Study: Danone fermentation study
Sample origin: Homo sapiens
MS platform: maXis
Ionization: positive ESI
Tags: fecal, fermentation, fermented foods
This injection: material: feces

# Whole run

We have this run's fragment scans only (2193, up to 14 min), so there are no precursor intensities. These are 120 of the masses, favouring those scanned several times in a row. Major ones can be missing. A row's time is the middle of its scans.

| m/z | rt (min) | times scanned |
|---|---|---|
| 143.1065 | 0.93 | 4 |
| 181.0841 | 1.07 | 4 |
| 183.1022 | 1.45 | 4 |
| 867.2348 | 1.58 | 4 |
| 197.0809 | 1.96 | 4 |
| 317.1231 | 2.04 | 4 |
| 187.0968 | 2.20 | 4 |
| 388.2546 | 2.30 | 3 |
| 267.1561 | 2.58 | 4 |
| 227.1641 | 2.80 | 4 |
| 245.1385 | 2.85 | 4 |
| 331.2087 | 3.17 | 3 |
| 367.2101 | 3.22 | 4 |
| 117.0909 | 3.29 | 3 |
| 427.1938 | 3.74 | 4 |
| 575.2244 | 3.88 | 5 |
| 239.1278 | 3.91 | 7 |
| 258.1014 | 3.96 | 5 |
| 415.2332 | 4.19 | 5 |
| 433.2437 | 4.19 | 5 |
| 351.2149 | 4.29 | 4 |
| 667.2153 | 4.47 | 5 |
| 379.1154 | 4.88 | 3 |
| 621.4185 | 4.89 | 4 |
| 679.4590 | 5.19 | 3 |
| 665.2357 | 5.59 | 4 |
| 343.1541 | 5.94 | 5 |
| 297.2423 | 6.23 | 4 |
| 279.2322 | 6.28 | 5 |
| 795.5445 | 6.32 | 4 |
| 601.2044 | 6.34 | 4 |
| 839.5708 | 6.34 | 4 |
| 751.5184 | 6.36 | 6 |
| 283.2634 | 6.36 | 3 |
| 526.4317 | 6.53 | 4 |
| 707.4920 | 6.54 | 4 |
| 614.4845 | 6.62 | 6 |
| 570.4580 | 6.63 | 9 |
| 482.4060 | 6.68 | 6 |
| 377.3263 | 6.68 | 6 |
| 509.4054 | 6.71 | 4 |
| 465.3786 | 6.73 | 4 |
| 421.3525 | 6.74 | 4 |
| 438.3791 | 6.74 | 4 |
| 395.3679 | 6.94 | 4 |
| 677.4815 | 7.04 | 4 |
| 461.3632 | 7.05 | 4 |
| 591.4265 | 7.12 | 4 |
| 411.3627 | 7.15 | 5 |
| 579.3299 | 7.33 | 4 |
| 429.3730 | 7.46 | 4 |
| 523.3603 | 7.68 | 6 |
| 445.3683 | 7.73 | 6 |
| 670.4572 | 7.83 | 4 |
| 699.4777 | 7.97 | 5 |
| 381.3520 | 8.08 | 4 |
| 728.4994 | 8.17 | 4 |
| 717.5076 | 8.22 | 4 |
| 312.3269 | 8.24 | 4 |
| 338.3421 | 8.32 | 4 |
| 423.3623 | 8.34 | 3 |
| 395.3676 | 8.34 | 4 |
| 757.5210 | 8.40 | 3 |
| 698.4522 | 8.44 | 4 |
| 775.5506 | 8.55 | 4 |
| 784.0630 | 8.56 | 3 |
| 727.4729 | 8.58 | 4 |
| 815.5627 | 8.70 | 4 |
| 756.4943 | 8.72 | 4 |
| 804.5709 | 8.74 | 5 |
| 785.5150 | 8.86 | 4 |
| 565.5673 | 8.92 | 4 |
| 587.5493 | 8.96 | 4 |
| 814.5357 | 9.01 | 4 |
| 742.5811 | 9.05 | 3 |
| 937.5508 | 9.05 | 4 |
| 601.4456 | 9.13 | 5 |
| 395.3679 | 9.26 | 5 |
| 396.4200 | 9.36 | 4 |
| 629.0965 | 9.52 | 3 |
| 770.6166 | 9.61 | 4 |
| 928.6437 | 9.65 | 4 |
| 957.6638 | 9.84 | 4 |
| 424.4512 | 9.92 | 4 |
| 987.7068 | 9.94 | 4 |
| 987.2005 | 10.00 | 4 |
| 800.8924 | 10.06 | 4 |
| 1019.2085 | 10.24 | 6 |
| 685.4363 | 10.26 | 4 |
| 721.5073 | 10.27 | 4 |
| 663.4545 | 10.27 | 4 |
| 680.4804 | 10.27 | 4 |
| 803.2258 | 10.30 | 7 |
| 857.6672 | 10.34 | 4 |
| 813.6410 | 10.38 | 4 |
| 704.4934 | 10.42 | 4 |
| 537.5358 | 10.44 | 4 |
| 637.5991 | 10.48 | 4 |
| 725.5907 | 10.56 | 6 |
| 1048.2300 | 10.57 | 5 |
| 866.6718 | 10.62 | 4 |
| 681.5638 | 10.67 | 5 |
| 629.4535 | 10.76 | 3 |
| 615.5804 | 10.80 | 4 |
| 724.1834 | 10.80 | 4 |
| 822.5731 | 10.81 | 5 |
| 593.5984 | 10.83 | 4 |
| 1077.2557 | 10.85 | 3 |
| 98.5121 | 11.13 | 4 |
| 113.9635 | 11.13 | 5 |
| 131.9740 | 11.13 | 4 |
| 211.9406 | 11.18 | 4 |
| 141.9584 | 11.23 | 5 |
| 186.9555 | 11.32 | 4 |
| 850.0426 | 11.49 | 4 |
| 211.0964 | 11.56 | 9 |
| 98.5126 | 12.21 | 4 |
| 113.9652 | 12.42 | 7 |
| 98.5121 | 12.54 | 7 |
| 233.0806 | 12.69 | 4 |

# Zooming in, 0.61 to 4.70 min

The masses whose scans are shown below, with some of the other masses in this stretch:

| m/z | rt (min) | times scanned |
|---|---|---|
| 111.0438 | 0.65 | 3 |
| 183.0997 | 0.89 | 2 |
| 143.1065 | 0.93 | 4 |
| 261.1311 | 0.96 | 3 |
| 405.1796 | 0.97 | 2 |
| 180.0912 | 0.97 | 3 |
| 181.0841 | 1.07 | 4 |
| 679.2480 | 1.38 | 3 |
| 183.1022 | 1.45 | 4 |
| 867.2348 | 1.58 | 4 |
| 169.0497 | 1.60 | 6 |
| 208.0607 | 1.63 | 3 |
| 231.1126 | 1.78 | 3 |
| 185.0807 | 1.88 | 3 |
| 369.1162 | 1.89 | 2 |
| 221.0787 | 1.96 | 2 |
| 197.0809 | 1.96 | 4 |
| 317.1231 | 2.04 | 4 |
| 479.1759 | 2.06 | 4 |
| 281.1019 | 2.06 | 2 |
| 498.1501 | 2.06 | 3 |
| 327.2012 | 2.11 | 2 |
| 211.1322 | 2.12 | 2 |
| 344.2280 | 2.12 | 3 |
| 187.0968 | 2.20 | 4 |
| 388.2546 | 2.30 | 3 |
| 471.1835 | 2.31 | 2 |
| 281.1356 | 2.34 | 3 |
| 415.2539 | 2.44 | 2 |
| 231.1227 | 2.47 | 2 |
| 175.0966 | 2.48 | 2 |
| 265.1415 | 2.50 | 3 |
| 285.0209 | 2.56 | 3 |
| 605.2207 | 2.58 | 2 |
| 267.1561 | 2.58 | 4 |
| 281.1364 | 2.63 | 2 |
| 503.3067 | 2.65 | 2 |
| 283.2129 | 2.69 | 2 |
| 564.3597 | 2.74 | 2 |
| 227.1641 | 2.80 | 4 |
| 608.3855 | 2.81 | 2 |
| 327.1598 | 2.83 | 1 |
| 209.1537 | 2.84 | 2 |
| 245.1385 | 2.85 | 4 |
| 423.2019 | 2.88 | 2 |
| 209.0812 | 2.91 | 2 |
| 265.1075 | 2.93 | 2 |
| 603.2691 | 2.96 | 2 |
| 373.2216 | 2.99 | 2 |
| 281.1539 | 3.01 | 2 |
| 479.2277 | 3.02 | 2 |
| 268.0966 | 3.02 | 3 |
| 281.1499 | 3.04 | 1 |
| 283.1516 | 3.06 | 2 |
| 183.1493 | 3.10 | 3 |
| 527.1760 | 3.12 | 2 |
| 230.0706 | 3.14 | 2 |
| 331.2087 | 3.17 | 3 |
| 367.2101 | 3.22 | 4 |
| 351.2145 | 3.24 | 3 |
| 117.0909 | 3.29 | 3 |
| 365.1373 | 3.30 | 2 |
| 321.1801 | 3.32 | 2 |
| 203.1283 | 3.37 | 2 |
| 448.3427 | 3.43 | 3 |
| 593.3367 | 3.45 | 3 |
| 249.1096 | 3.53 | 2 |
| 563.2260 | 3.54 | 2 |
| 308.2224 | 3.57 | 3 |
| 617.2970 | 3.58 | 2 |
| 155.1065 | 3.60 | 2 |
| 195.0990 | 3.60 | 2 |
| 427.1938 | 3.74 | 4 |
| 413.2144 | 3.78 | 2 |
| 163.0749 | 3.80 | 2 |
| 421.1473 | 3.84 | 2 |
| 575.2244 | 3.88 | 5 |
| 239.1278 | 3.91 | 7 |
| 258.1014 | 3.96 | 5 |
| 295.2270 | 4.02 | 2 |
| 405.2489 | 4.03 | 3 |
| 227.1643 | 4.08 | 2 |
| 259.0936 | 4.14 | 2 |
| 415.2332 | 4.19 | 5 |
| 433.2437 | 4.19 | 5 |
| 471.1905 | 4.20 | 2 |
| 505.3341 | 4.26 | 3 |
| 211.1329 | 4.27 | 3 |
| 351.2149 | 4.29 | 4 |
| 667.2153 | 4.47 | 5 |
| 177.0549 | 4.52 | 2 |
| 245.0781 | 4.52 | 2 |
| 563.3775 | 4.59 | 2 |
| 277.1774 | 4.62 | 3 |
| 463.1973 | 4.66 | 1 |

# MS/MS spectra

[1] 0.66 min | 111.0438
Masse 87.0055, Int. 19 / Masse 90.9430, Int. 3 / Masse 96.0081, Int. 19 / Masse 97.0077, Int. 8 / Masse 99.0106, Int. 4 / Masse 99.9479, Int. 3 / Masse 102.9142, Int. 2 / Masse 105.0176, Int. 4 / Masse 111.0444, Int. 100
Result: Ion formula probably C6H7O2+. This scan alone may not settle the call.

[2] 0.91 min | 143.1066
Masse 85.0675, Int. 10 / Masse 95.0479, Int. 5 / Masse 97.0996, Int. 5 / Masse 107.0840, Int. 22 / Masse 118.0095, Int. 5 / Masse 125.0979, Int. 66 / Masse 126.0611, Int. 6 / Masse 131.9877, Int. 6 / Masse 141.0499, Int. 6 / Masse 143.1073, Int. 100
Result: Composition C8H15O2+; not identified further. This scan alone may not settle the call.

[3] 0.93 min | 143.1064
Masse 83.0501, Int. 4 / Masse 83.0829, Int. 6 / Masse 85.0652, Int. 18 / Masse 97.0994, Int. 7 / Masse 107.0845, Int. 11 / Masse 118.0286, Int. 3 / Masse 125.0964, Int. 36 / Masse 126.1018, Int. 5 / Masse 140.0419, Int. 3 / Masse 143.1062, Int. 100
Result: Ion C8H15O2+, likely [M+H]+ of C8H14O2; structure open. This scan alone may not settle the call. (p = 0.91).
Possible structures for C8H14O2 [M+H]+ (probability): CCCC1CCCC(=O)O1, p=0.07; gamma-Octanolactone, CCCCC1CCC(=O)O1, p=0.03; 4-hydroxy-6-methylhept-3-en-2-one, CC(=O)C=C(O)CC(C)C, p=0.03; other, p=0.87
Assigned peaks: 85.0652 C5H9O+ loss of C3H6O; 125.0964 C8H13O+ loss of H2O; 143.1062 C8H15O2+ (precursor)

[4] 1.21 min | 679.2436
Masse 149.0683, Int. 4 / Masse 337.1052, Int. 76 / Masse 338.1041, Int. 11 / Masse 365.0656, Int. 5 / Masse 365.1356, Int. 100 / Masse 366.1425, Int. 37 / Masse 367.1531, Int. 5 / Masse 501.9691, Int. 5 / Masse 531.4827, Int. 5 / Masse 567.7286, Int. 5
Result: Ion formula probably C35H35N8O5S+. This scan alone may not settle the call. (p = 0.69).
Possible structures for C35H34N8O5S [M+H]+ (probability): [C-]#[N+]C(=Cc1cc2c(s1)-c1ccc(N(C)CCOC(=O)NCc3ccc(COc4nc(N)nc5nc[nH]c45)cc3)cc1C2(C)C)C(=O)OC, p=0.10; COC(=O)C(C#N)=Cc1cc2c(s1)-c1ccc(N(C)CCOC(=O)NCc3ccc(COc4nc(N)nc5nc[nH]c45)cc3)cc1C2(C)C, p=0.04; other, p=0.86

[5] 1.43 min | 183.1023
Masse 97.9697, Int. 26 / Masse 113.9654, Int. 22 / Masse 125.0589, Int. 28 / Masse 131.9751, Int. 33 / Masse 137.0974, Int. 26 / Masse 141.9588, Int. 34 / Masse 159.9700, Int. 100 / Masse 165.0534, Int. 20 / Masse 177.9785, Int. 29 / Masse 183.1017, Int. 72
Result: Composition C10H15O3+; not identified further. This scan alone may not settle the call. Some main peaks are unassigned, so the spectrum may be mixed.

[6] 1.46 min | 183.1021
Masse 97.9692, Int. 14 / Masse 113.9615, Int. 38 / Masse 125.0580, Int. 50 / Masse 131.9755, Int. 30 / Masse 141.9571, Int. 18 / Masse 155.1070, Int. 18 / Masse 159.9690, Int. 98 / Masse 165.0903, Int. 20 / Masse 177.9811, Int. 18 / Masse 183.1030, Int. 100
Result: Ion formula probably C10H15O3+. Some main peaks are unassigned, so the spectrum may be mixed.

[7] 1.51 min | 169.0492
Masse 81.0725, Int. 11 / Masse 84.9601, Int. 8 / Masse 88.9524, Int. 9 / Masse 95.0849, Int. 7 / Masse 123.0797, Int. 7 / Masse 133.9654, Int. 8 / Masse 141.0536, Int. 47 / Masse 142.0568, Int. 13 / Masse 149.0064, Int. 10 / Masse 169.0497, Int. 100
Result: Composition C8H9O4+; not identified further. This scan alone may not settle the call.

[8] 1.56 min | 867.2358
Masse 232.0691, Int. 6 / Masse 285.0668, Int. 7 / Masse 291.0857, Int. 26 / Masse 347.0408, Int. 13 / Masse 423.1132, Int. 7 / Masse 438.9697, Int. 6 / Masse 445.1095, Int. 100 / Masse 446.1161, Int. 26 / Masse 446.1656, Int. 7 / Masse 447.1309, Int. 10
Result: Ion formula probably C40H44NaO20+. This scan alone may not settle the call. (p = 0.85).
Assigned peaks: 291.0857 C15H15O6+; 347.0408 C16H11O9+

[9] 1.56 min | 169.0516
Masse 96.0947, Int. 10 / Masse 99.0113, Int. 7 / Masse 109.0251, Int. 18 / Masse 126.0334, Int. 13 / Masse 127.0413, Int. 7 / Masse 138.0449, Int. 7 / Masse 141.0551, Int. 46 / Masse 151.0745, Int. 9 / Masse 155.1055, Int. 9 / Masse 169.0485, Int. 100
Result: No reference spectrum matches. No confident formula. Precursor loses C2H2O to 127.0413. Fragments with one fitting formula: 141.0551 C7H9O3+.

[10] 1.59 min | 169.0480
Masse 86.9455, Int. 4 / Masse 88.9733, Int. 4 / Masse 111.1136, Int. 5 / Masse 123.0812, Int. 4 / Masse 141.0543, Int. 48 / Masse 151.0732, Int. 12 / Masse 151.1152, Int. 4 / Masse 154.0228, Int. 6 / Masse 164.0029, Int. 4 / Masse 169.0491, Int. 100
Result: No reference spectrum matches. No confident formula.

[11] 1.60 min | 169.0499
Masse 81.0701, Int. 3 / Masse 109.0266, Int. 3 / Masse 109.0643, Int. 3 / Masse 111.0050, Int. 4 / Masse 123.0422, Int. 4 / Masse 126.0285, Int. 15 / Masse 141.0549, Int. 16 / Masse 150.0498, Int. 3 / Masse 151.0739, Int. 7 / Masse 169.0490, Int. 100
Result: Ion C8H9O4+, likely [M+H]+ of C8H8O4; structure open.

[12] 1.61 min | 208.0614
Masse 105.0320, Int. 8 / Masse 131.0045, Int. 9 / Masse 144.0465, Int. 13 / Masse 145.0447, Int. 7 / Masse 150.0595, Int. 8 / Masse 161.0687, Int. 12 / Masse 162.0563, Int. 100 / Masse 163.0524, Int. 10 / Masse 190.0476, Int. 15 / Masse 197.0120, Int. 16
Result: Composition C10H10NO4+; not identified further. This scan alone may not settle the call.

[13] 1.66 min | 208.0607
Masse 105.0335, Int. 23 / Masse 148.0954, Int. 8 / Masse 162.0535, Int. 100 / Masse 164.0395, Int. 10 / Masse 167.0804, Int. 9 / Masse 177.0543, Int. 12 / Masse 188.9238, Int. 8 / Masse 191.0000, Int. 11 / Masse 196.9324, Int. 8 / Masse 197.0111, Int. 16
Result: Ion formula probably C10H10NO4+.

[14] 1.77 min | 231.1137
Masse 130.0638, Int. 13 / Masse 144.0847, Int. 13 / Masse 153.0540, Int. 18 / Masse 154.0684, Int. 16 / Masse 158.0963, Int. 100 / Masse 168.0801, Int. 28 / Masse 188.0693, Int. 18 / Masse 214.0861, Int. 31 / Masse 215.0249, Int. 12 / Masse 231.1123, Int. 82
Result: Ion C13H15N2O2+, likely [M+H]+ of C13H14N2O2; structure open. (p = 0.90).
Possible structures for C13H14N2O2 [M+H]+ (probability): Tetrahydroharman-3-carboxylic acid, CC1NC(C(=O)O)Cc2c1[nH]c1ccccc21, p=0.43; other, p=0.57
Assigned peaks: 158.0963 C11H12N+ loss of C2H3NO2; 168.0801 C12H10N+ loss of CH5NO2; 214.0861 C13H12NO2+ loss of NH3; 231.1123 C13H15N2O2+ (precursor)

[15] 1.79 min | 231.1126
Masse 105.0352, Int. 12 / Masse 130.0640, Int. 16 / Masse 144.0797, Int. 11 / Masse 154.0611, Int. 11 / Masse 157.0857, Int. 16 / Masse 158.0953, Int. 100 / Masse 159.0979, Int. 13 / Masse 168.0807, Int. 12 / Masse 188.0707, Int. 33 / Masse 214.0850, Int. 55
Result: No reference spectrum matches. No confident formula. Precursor loses NH3 to 214.0850.

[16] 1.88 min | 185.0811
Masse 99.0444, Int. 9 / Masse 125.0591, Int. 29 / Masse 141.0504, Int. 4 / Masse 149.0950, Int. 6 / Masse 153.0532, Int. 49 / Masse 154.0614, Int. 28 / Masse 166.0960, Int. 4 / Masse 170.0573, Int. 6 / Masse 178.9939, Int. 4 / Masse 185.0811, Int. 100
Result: Composition C9H13O4+; not identified further. (p = 1.00).
Assigned peaks: 99.0444 C5H7O2+ loss of C4H6O2; 125.0591 C7H9O2+ loss of C2H4O2; 154.0614 C8H10O3+•; 170.0573 C8H10O4+•; 185.0811 C9H13O4+ (precursor)

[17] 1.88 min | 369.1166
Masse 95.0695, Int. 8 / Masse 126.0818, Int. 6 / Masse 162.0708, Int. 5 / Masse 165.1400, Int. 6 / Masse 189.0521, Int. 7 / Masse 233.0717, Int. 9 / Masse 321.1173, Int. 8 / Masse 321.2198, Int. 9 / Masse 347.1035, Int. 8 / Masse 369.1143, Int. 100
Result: Ion formula probably C15H22NaO9+. Another ion of the same compound would help confirm this.

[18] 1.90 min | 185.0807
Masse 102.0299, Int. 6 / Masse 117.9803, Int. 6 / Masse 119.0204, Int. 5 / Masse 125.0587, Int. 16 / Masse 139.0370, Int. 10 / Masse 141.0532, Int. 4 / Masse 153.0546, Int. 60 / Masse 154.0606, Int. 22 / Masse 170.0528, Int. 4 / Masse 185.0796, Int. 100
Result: [M+H]+ of C9H12O4; probably 3,4,5-Trimethoxyphenol, COc1cc(O)cc(OC)c1OC or a near isomer. (p = 0.74). Class: Phenols. This scan alone may not settle the call.
Possible structures for C9H12O4 [M+H]+ (probability): 3,4,5-Trimethoxyphenol, COc1cc(O)cc(OC)c1OC, p=0.31; 2,4,5-trimethoxyphenol, COc1cc(OC)c(OC)cc1O, p=0.14; 2,3,5-trimethoxyphenol, COc1cc(O)c(OC)c(OC)c1, p=0.04; 2,4,6-Trimethoxyphenol, COc1cc(OC)c(O)c(OC)c1, p=0.04; other, p=0.47
Assigned peaks: 125.0587 C7H9O2+ loss of C2H4O2; 153.0546 C8H9O3+ loss of CH4O; 185.0796 C9H13O4+ (precursor)

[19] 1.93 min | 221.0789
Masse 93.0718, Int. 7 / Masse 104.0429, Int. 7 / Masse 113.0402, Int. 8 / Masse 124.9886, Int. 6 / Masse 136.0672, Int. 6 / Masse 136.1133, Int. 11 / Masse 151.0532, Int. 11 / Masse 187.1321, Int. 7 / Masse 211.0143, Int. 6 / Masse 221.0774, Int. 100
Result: Ion formula probably C10H14NaO4+. This scan alone may not settle the call.

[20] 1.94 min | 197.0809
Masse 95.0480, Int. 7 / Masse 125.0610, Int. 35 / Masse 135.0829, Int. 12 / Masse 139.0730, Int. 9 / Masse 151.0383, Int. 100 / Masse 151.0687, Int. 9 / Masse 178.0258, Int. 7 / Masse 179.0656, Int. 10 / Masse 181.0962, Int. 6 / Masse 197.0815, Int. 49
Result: Ion C10H13O4+, likely [M+H]+ of C10H12O4; structure open. (p = 0.84).
Assigned peaks: 151.0383 C8H7O3+ loss of C2H6O; 197.0815 C10H13O4+ (precursor)

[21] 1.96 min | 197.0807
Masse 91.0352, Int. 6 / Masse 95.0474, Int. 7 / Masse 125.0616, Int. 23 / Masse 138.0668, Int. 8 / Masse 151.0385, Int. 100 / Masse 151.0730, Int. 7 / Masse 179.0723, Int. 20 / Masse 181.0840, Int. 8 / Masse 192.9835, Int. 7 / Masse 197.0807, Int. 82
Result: Ion C10H13O4+, likely [M+H]+ of C10H12O4; structure open. (p = 0.93). Class: Organooxygen compounds. This scan alone may not settle the call.
Possible structures for C10H12O4 [M+H]+ (probability): beta-Hydroxypropiovanillone, COc1cc(C(=O)CCO)ccc1O, p=0.11; other, p=0.89
Assigned peaks: 151.0385 C8H7O3+ loss of C2H6O; 197.0807 C10H13O4+ (precursor)

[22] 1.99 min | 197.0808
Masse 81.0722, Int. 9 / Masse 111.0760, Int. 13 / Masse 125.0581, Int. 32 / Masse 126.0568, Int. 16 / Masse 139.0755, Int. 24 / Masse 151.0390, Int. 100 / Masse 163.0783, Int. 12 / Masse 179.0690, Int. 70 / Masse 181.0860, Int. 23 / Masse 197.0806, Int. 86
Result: Ion C10H13O4+, likely [M+H]+ of C10H12O4; structure open.

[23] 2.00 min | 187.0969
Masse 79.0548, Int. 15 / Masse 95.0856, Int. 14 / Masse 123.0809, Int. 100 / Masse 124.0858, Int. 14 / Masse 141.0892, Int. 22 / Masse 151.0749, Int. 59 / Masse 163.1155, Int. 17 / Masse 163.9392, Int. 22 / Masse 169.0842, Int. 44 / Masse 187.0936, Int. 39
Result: Ion C9H15O4+, likely [M+H]+ of C9H14O4; structure open. (p = 0.81).
Possible structures for C9H14O4 [M+H]+ (probability): dihydroaspyrone, CC(O)CC1=CC(O)C(C)OC1=O, p=0.18; other, p=0.82
Assigned peaks: 79.0548 C6H7+ loss of C3H8O4; 95.0856 C7H11+ loss of C2H4O4; 123.0809 C8H11O+ loss of CH2O2 + H2O; 151.0749 C9H11O2+ loss of 2 H2O

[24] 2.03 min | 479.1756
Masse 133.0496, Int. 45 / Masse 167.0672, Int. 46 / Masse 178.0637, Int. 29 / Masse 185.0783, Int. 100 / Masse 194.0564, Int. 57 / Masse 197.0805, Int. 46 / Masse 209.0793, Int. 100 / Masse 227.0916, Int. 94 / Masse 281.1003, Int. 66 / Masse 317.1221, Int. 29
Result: Composition C20H31O13+; not identified further.

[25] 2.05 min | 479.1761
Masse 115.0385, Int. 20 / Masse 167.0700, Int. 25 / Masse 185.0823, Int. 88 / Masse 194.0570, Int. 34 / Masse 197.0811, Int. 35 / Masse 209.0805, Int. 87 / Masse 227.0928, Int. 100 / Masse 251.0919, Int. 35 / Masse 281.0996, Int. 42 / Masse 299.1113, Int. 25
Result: Composition C20H31O13+; not identified further. (p = 1.00). Class: Organooxygen compounds.
Assigned peaks: 115.0385 C5H7O3+; 167.0700 C9H11O3+; 194.0570 C10H10O4+•; 197.0811 C10H13O4+; 209.0805 C11H13O4+; 251.0919 C13H15O5+; 299.1113 C14H19O7+ loss of C6H12O6

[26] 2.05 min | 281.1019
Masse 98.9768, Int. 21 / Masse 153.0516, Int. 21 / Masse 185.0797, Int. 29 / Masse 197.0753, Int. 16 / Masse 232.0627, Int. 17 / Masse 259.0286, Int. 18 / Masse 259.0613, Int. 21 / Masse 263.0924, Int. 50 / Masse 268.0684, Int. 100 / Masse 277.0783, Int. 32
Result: Ion formula probably C14H17O6+. This scan alone may not settle the call. Some main peaks are unassigned, so the spectrum may be mixed.

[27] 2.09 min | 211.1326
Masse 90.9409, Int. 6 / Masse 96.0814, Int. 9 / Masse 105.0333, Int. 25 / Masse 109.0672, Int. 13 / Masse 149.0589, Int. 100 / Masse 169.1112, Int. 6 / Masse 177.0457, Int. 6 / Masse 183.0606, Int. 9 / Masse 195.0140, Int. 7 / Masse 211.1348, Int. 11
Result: Ion C12H19O3+, likely [M+H]+ of C12H18O3; structure open. (p = 0.87).
Possible structures for C12H18O3 [M+H]+ (probability): Jasmonic acid, CCC=CCC1C(=O)CCC1CC(=O)O, p=0.15; 1-(3-ethoxy-2-methoxyphenyl)propan-2-ol, CCOc1cccc(CC(C)O)c1OC, p=0.04; other, p=0.81
Assigned peaks: 105.0333 C7H5O+; 149.0589 C9H9O2+; 211.1348 C12H19O3+ (precursor)

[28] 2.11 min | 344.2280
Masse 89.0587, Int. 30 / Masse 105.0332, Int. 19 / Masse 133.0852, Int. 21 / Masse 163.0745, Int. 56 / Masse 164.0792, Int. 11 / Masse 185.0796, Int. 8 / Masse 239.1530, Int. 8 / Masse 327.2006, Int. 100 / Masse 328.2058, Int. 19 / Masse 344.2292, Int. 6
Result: Tentatively heptaethylene glycol, OCCOCCOCCOCCOCCOCCOCCO (C14H30O8, [M+NH4]+). This scan alone may not settle the call. (p = 0.52).
Possible structures for C14H30O8 [M+NH4]+ (probability): heptaethylene glycol, OCCOCCOCCOCCOCCOCCOCCO, p=0.52; other, p=0.48
Assigned peaks: 89.0587 C4H9O2+; 105.0332 C7H5O+; 133.0852 C6H13O3+; 163.0745 C10H11O2+; 327.2006 C14H31O8+ loss of NH3; 344.2292 C14H34NO8+ (precursor)

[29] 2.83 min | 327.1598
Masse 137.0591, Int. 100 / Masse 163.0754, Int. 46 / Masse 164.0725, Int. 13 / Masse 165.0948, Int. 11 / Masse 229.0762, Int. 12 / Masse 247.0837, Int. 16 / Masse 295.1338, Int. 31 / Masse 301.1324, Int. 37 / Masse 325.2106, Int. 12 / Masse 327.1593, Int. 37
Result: Composition C20H23O4+; not identified further. (p = 1.00).
Possible structures for C20H26O6 [M+H-2H2O]+ (probability): Secoisolariciresinol, COc1cc(CC(CO)C(CO)Cc2ccc(O)c(OC)c2)ccc1O, p=0.25; other, p=0.75
Assigned peaks: 137.0591 C8H9O2+ loss of C12H14O2; 163.0754 C10H11O2+ loss of C10H12O2; 295.1338 C19H19O3+ loss of CH4O; 327.1593 C20H23O4+ (precursor)

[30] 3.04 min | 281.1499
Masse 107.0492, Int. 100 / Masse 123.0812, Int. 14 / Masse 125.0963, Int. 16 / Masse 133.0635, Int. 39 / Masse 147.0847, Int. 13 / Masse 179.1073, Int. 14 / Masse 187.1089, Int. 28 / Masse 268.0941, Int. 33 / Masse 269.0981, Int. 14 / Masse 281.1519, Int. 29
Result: Ion formula probably C14H21N2O4+. The call may need more than this one scan.

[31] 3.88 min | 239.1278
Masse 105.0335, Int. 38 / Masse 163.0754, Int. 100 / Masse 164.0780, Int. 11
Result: Ion C13H19O4+, likely [M+H]+ of C13H18O4; structure open. (p = 1.00). Class: Benzene and substituted derivatives.
Assigned peaks: 105.0335 C7H5O+ loss of C6H14O3; 163.0754 C10H11O2+ loss of C3H8O2

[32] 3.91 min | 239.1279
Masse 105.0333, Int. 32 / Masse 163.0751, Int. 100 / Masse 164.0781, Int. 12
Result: Ion C13H19O4+, likely [M+H]+ of C13H18O4; structure open. (p = 1.00). Class: Benzene and substituted derivatives.
Assigned peaks: 105.0333 C7H5O+ loss of C6H14O3; 163.0751 C10H11O2+ loss of C3H8O2

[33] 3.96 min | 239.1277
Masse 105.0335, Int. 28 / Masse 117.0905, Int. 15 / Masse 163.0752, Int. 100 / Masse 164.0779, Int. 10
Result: Ion C13H19O4+, likely [M+H]+ of C13H18O4; structure open. (p = 1.00). Class: Benzene and substituted derivatives.
Assigned peaks: 105.0335 C7H5O+ loss of C6H14O3; 117.0905 C6H13O2+ loss of C7H6O2; 163.0752 C10H11O2+ loss of C3H8O2

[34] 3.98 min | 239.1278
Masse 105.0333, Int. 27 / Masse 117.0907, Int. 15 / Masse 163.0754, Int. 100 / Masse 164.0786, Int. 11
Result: Ion C13H19O4+, likely [M+H]+ of C13H18O4; structure open. (p = 1.00). Class: Benzene and substituted derivatives.
Assigned peaks: 105.0333 C7H5O+ loss of C6H14O3; 117.0907 C6H13O2+ loss of C7H6O2; 163.0754 C10H11O2+ loss of C3H8O2

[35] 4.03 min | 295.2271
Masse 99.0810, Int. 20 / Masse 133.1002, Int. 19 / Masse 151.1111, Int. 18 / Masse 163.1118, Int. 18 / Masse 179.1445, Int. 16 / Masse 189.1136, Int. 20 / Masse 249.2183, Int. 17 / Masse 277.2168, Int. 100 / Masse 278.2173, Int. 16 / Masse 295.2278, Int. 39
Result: Composition C18H31O3+; not identified further. (p = 1.00).
Assigned peaks: 99.0810 C6H11O+ loss of C12H20O2; 133.1002 C10H13+ loss of C8H18O3; 151.1111 C10H15O+ loss of C8H16O2; 163.1118 C11H15O+ loss of C7H16O2; 277.2168 C18H29O2+ loss of H2O; 295.2278 C18H31O3+ (precursor)

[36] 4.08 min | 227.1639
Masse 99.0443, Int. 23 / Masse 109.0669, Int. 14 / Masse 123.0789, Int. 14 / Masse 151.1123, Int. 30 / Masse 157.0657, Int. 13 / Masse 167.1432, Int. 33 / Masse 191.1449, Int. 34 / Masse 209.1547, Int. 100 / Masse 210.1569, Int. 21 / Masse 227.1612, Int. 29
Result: Composition C13H23O3+; not identified further. (p = 0.99).
Assigned peaks: 99.0443 C5H7O2+ loss of C8H16O; 151.1123 C10H15O+ loss of C3H8O2; 167.1432 C11H19O+ loss of C2H4O2; 209.1547 C13H21O2+ loss of H2O

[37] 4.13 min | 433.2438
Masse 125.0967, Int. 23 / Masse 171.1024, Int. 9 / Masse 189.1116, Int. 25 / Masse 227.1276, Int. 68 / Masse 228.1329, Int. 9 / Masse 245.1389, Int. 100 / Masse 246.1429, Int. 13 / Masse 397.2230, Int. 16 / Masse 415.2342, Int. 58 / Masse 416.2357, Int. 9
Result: Ion formula probably C21H37O9+.
Assigned peaks: 125.0967 C8H13O+; 171.1024 C9H15O3+; 189.1116 C9H17O4+; 227.1276 C12H19O4+; 245.1389 C12H21O5+ loss of C9H16O4; 397.2230 C21H33O7+ loss of 2 H2O; 415.2342 C21H35O8+ loss of H2O

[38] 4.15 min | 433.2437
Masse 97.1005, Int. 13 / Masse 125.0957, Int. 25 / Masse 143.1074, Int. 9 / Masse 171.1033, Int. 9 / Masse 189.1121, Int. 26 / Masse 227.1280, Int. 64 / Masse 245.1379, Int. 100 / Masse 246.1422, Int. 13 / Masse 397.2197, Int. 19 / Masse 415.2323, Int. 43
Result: Ion formula probably C21H37O9+.
Assigned peaks: 97.1005 C7H13+; 125.0957 C8H13O+; 143.1074 C8H15O2+; 189.1121 C9H17O4+; 227.1280 C12H19O4+; 245.1379 C12H21O5+ loss of C9H16O4; 397.2197 C21H33O7+ loss of 2 H2O; 415.2323 C21H35O8+ loss of H2O

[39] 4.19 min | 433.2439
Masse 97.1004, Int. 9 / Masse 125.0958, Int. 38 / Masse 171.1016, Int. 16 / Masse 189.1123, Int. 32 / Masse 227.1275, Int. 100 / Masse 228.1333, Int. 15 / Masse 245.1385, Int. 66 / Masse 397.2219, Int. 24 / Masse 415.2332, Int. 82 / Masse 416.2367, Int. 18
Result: Ion formula probably C21H37O9+.
Assigned peaks: 97.1004 C7H13+; 125.0958 C8H13O+; 171.1016 C9H15O3+; 189.1123 C9H17O4+; 227.1275 C12H19O4+; 245.1385 C12H21O5+ loss of C9H16O4; 397.2219 C21H33O7+ loss of 2 H2O; 415.2332 C21H35O8+ loss of H2O

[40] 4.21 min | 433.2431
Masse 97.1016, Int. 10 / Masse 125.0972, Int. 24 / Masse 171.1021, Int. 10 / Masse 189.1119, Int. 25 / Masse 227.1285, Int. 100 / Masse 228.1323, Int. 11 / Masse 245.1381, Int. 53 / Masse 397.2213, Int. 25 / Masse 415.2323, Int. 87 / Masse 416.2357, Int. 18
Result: Ion formula probably C21H37O9+.
Assigned peaks: 97.1016 C7H13+; 171.1021 C9H15O3+; 189.1119 C9H17O4+; 227.1285 C12H19O4+; 245.1381 C12H21O5+ loss of C9H16O4; 397.2213 C21H33O7+ loss of 2 H2O; 415.2323 C21H35O8+ loss of H2O

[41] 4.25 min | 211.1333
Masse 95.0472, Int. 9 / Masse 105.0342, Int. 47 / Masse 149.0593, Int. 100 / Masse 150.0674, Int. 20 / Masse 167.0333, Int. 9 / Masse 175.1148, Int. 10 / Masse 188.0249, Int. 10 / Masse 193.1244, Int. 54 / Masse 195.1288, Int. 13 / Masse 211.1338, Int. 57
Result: Composition C12H19O3+; not identified further. (p = 0.97).
Assigned peaks: 105.0342 C7H5O+; 149.0593 C9H9O2+; 150.0674 C9H10O2+•; 211.1338 C12H19O3+ (precursor)

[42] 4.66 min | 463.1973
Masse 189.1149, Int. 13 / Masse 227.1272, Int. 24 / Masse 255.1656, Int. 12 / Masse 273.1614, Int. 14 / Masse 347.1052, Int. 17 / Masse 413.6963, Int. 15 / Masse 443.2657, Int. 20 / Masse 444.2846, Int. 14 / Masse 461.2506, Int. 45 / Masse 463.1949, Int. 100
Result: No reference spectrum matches. No confident formula.

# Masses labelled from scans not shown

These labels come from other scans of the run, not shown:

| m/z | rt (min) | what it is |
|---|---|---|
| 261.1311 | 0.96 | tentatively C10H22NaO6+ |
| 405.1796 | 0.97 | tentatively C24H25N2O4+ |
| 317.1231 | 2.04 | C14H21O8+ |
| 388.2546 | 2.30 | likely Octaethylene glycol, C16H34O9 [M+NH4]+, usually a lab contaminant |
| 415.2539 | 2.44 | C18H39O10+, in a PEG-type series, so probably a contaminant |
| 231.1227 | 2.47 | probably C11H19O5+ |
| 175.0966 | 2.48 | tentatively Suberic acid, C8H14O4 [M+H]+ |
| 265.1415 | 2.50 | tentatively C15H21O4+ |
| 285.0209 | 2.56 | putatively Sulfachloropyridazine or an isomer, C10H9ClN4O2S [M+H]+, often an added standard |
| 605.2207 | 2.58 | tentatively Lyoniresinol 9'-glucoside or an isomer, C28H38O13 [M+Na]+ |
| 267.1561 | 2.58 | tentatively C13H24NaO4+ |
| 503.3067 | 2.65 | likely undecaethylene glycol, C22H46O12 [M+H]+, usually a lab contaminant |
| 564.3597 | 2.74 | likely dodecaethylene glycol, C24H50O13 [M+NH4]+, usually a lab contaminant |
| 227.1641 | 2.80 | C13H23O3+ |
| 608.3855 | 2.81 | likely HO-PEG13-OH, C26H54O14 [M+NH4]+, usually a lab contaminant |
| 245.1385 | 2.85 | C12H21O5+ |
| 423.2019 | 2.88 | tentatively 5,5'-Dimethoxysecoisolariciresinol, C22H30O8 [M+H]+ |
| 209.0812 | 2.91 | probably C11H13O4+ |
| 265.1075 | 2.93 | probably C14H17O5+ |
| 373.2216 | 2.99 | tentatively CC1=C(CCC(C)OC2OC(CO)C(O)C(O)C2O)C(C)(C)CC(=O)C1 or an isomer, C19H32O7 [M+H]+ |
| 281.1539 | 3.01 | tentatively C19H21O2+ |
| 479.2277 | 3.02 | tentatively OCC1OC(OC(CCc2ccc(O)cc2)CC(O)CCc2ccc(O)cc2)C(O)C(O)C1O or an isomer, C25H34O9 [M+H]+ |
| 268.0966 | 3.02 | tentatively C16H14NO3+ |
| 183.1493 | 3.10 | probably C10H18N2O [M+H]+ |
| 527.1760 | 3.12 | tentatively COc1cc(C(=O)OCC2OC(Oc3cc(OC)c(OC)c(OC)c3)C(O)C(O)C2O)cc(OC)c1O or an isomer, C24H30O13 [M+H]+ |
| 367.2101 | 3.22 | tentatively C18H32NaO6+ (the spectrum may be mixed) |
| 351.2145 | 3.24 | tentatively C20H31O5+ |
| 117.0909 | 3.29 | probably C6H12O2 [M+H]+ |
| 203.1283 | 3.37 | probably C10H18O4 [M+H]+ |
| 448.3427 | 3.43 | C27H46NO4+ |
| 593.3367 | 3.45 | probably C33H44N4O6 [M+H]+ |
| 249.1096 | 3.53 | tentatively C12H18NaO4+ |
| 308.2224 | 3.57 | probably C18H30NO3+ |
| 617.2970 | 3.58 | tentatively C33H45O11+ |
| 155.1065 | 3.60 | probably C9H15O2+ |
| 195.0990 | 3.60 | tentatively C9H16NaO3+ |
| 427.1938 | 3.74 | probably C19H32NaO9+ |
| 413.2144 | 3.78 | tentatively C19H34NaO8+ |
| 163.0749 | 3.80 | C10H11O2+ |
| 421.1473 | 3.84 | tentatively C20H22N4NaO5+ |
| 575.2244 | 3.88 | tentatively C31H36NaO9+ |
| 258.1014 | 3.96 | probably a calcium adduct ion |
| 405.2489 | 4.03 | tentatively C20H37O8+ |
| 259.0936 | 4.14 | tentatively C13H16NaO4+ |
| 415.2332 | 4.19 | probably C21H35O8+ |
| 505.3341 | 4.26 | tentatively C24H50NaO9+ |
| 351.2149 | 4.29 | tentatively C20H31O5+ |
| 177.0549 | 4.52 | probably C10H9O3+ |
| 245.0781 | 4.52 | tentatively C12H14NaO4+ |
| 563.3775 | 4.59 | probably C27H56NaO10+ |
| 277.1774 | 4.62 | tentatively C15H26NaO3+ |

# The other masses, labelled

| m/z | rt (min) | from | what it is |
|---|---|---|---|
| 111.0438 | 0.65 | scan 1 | tentatively C6H7O2+ |
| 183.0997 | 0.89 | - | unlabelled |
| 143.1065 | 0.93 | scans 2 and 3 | probably C8H14O2 [M+H]+ |
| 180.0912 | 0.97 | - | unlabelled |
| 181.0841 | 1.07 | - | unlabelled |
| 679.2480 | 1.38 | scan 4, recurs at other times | tentatively C35H35N8O5S+ (perhaps background, or a peak's tail) |
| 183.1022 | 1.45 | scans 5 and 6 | probably C10H15O3+ (the spectrum may be mixed) |
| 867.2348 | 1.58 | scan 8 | tentatively C40H44NaO20+ |
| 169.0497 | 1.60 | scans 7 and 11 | probably C8H8O4 [M+H]+ |
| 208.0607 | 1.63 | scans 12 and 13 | probably C10H10NO4+ |
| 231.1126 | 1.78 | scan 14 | probably C13H14N2O2 [M+H]+ |
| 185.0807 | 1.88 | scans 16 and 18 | likely 3,4,5-Trimethoxyphenol or an isomer, C9H12O4 [M+H]+ |
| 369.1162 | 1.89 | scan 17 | tentatively C15H22NaO9+ |
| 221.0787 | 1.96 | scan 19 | tentatively C10H14NaO4+ |
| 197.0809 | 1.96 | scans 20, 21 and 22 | probably C10H12O4 [M+H]+ |
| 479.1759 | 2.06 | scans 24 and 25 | probably C20H31O13+ |
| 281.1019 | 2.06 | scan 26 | tentatively C14H17O6+ (the spectrum may be mixed) |
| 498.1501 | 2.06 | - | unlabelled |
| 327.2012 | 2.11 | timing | probably [M+H]+ of the molecule that gives 344.2280 (tentatively heptaethylene glycol), usually a lab contaminant |
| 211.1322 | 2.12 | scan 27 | probably C12H18O3 [M+H]+ |
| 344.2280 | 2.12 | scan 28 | tentatively heptaethylene glycol, C14H30O8 [M+NH4]+, usually a lab contaminant |
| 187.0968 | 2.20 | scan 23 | probably C9H14O4 [M+H]+ |
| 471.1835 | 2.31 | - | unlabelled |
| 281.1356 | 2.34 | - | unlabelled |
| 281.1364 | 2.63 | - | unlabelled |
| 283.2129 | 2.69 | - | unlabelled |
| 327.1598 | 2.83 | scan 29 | C20H23O4+ |
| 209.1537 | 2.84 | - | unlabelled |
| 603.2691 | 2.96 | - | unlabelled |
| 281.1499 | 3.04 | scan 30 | tentatively C14H21N2O4+ |
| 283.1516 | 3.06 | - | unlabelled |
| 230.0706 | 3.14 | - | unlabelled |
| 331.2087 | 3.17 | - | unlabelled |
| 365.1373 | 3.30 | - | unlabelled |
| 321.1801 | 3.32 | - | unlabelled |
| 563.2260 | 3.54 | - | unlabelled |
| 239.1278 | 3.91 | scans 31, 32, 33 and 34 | probably C13H18O4 [M+H]+ |
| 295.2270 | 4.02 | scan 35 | C18H31O3+ |
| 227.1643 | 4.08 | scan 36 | C13H23O3+ |
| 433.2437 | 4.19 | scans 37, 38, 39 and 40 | tentatively C21H37O9+ |
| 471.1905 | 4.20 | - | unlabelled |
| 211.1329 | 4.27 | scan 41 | C12H19O3+ |
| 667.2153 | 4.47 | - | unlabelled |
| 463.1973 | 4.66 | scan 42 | unlabelled |

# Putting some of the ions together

- At 2.12 min, 2 masses probably come from one molecule, tentatively heptaethylene glycol (C14H30O8), usually a lab contaminant: 344.2280 [M+NH4]+ and 327.2012 [M+H]+.